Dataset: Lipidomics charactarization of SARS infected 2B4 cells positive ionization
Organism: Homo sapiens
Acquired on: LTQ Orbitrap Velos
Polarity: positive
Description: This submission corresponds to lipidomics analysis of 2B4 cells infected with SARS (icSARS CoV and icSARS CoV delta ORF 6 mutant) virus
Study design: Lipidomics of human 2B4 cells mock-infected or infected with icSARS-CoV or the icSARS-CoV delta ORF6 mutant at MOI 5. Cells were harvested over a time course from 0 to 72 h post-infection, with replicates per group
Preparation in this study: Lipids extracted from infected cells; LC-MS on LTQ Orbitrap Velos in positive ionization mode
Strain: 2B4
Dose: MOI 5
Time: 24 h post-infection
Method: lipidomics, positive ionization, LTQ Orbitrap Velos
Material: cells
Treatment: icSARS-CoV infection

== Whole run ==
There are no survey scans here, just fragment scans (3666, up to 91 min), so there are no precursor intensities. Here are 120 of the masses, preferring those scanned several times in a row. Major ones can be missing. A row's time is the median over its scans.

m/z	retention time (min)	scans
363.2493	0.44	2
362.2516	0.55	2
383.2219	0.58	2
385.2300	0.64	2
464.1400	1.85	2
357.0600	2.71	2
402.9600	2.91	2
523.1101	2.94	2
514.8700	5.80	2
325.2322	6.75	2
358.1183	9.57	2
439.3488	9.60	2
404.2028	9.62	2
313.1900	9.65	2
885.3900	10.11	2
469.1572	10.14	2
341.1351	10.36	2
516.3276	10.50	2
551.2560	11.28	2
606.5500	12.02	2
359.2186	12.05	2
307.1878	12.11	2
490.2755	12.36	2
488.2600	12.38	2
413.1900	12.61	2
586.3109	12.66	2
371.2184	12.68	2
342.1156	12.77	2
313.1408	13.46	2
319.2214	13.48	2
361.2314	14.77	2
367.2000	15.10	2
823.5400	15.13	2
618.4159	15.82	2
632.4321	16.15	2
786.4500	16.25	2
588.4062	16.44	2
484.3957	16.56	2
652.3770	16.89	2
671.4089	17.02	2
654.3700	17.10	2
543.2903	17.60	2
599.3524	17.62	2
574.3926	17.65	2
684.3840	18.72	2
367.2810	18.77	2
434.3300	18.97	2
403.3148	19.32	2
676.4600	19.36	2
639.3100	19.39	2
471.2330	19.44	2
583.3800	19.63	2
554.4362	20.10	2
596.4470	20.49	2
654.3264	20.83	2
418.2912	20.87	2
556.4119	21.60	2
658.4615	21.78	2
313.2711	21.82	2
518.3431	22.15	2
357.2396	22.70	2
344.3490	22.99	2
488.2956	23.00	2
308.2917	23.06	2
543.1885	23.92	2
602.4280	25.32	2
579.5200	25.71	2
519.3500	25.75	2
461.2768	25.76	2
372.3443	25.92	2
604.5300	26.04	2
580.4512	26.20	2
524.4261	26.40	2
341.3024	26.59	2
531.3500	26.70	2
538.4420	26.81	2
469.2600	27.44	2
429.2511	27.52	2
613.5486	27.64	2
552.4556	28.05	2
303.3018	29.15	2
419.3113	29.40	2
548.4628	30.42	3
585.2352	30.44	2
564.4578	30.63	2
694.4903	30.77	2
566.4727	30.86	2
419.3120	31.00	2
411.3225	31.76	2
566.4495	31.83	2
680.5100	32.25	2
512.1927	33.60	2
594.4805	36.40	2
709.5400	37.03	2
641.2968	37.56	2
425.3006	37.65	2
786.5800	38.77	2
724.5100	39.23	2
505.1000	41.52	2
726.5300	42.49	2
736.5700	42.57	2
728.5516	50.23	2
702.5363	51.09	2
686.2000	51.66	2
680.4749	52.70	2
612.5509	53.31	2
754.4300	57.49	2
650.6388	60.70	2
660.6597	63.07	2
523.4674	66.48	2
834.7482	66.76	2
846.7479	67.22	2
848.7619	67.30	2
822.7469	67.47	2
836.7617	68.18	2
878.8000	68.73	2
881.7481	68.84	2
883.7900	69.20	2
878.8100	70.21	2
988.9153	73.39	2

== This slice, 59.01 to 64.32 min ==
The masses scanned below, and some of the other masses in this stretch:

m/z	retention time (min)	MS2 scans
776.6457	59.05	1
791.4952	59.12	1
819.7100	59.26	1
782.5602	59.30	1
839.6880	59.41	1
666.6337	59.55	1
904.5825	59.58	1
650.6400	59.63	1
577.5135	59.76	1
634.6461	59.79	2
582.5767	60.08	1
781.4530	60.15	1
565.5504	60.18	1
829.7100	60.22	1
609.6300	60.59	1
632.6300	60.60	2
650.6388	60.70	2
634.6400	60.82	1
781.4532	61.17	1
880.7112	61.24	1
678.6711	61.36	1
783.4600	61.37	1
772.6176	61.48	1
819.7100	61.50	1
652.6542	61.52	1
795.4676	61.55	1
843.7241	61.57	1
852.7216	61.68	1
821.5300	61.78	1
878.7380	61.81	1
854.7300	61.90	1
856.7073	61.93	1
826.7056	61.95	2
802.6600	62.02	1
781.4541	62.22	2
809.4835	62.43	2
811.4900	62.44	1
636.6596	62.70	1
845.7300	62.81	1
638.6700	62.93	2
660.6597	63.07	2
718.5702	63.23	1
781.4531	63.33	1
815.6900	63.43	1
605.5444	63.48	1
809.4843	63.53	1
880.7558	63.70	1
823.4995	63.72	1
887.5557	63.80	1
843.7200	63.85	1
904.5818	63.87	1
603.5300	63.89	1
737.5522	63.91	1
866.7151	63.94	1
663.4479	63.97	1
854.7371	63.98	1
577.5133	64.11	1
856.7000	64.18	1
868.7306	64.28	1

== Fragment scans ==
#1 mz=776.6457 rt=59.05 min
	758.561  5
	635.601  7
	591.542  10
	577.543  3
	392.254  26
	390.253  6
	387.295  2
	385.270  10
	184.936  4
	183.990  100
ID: Best ion formula, uncertain: C44H91NO7P+. Some main peaks are unassigned, so the spectrum may be mixed.

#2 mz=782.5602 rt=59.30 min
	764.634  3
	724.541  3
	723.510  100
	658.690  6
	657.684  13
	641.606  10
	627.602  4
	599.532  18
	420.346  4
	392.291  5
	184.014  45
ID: Tentatively the lipid PC 34:1 (C42H82NO8P, [M+Na]+). A better scan would help confirm this.
Peaks:
  392.291 = C27H38NO+
  599.532 = C38H72NaO3+

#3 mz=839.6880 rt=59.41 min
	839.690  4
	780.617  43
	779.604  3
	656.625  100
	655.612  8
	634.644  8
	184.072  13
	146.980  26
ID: Ion C47H97N2NaO6P+, likely [M+Na]+ of C47H97N2O6P; structure open.
Peaks:
  146.980 = C2H5NaO4P+
  634.644 = C42H84NO2+
  656.625 = C42H83NNaO2+
  780.617 = C44H88NNaO6P+ (loss of C3H9N)
  839.690 = precursor

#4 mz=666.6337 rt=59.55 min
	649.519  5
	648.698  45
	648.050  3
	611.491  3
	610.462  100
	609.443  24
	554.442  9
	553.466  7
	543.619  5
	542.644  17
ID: Best ion formula, uncertain: C42H84NO4+. Some main peaks are unassigned, so the spectrum may be mixed.

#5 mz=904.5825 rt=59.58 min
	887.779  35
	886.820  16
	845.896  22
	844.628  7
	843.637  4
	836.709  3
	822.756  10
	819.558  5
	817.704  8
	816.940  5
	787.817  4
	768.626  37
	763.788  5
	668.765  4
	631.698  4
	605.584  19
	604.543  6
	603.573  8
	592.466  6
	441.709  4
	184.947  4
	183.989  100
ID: Best ion formula, uncertain: C47H87NO13P+. A better scan would help confirm this.

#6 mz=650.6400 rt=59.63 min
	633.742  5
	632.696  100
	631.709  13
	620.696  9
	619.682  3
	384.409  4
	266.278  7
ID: The ion is C42H84NO3+. A better scan would help confirm this. Some main peaks are unassigned, so the spectrum may be mixed.

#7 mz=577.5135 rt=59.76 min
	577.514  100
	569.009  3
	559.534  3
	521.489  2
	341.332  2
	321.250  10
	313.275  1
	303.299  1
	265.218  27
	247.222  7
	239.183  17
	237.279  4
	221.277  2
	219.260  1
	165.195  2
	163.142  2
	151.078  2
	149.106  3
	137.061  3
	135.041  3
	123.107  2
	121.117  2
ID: Best ion formula, uncertain: C37H69O4+. A better scan would help confirm this.

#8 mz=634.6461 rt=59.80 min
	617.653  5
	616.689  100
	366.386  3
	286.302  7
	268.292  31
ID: The ion is C42H84NO2+. A better scan would help confirm this. Some main peaks are unassigned, so the spectrum may be mixed.

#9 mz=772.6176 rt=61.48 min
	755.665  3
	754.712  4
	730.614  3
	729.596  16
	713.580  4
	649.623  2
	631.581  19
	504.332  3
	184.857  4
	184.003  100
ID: Best ion formula, uncertain: C44H87NO7P+. A better scan would help confirm this.

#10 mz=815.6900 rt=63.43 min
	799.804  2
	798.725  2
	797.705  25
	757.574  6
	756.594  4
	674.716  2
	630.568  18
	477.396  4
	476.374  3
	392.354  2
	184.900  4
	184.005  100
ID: Best ion formula, uncertain: C47H96N2O6P+. A better scan would help confirm this.

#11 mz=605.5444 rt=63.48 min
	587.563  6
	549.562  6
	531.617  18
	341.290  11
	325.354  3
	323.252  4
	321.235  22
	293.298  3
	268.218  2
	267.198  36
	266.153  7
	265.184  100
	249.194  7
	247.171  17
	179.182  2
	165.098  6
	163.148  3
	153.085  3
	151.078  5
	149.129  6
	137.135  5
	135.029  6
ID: The ion is C39H73O4+. A better scan would help confirm this.

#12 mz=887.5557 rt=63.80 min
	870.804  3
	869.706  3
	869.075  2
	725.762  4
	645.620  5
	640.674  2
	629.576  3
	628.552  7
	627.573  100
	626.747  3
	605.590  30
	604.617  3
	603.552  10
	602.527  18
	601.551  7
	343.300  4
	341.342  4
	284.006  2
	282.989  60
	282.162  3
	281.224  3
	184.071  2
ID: The ion is C45H85NaO13P+. A better scan would help confirm this.

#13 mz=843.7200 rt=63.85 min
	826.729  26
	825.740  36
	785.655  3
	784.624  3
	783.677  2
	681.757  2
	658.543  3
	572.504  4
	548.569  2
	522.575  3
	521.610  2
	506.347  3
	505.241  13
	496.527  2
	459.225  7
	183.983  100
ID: Best ion formula, uncertain: C49H100N2O6P+. A better scan would help confirm this. Some main peaks are unassigned, so the spectrum may be mixed.

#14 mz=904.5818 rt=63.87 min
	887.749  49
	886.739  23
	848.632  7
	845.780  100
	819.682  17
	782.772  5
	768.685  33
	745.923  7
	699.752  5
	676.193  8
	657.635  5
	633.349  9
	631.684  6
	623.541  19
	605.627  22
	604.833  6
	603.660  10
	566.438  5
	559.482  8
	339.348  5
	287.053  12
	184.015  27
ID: Best ion formula, uncertain: C47H87NO13P+. Some main peaks are unassigned, so the spectrum may be mixed.

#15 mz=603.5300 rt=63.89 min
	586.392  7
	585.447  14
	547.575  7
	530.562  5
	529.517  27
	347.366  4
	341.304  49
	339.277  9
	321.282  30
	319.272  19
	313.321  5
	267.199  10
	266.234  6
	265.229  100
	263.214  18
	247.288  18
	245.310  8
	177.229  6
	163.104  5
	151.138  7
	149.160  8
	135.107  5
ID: Best ion formula, uncertain: C39H71O4+.

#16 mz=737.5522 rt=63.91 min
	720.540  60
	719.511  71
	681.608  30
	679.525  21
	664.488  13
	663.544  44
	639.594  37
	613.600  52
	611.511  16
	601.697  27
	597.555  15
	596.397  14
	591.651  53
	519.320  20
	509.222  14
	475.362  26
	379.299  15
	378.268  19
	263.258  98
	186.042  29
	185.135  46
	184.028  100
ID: Best ion formula, uncertain: C42H78N2O6P+. A better scan would help confirm this.

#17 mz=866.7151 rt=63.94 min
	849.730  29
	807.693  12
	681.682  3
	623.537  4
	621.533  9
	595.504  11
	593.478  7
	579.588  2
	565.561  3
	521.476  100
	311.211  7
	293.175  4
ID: The ion is C55H96NO6+. A better scan would help confirm this.
Peaks:
  595.504 = C40H67O3+

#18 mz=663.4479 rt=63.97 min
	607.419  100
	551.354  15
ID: Best ion formula, uncertain: C42H64O4P+. A better scan would help confirm this. Some main peaks are unassigned, so the spectrum may be mixed.

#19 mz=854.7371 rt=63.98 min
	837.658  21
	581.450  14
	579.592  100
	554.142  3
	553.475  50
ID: The ion is C51H100NO8+. Likely class: Glycerolipids. A better scan would help confirm this.

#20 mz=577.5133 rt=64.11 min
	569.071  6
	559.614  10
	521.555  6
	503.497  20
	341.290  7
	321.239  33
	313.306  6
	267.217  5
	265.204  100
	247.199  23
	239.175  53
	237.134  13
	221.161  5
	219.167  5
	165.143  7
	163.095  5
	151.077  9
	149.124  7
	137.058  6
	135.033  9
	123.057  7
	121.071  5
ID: The ion is C37H69O4+. A better scan would help confirm this.

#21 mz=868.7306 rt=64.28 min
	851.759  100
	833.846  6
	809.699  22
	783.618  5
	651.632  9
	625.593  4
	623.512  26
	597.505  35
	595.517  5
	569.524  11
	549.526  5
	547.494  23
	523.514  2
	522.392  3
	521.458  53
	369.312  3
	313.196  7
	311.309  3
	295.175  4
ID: The ion is C55H98NO6+.

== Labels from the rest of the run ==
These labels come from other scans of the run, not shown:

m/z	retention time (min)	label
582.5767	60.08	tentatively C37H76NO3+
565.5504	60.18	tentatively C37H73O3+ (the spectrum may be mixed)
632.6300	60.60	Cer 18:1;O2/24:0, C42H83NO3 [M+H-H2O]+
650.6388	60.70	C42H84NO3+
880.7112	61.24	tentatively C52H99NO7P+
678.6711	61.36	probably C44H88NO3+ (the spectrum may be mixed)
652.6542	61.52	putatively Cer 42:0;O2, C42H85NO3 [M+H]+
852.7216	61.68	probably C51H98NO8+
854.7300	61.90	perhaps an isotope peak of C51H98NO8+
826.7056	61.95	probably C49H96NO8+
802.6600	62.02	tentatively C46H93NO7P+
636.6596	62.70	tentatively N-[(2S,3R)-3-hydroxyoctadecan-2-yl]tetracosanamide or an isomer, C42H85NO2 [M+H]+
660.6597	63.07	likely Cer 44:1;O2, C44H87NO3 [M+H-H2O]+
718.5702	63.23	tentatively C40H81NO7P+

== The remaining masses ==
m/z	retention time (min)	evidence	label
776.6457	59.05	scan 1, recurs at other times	tentatively C44H91NO7P+ (the spectrum may be mixed) (perhaps background, or a peak's tail)
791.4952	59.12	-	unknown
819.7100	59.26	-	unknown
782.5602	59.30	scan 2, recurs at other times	tentatively PC 34:1, C42H82NO8P [M+Na]+ (perhaps background, or a peak's tail)
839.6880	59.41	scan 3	probably C47H97N2O6P [M+Na]+
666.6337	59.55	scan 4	tentatively C42H84NO4+ (the spectrum may be mixed)
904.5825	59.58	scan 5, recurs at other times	tentatively C47H87NO13P+ (perhaps background, or a peak's tail)
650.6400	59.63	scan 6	probably C42H84NO3+ (the spectrum may be mixed)
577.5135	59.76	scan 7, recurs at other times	tentatively C37H69O4+ (perhaps background, or a peak's tail)
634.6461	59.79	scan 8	probably C42H84NO2+ (the spectrum may be mixed)
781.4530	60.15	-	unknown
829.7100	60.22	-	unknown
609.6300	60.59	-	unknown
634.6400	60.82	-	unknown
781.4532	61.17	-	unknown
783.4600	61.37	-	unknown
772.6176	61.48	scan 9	tentatively C44H87NO7P+
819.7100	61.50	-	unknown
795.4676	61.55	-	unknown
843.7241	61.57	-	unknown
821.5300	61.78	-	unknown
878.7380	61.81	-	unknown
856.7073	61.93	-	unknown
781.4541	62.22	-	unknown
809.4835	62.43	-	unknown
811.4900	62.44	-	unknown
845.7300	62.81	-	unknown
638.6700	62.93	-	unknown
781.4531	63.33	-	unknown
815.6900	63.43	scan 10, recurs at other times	tentatively C47H96N2O6P+ (perhaps background, or a peak's tail)
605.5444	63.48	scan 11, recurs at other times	probably C39H73O4+ (perhaps background, or a peak's tail)
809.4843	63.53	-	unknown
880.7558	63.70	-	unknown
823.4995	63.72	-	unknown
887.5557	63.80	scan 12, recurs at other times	probably C45H85NaO13P+ (perhaps background, or a peak's tail)
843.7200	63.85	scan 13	tentatively C49H100N2O6P+ (the spectrum may be mixed)
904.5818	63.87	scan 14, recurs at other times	tentatively C47H87NO13P+ (the spectrum may be mixed) (perhaps background, or a peak's tail)
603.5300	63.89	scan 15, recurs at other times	tentatively C39H71O4+ (perhaps background, or a peak's tail)
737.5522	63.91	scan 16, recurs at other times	tentatively C42H78N2O6P+ (perhaps background, or a peak's tail)
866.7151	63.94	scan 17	probably C55H96NO6+
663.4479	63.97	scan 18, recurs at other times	tentatively C42H64O4P+ (the spectrum may be mixed) (perhaps background, or a peak's tail)
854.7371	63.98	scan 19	probably C51H100NO8+
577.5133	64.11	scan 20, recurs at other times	probably C37H69O4+ (perhaps background, or a peak's tail)
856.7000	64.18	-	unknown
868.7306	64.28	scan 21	probably C55H98NO6+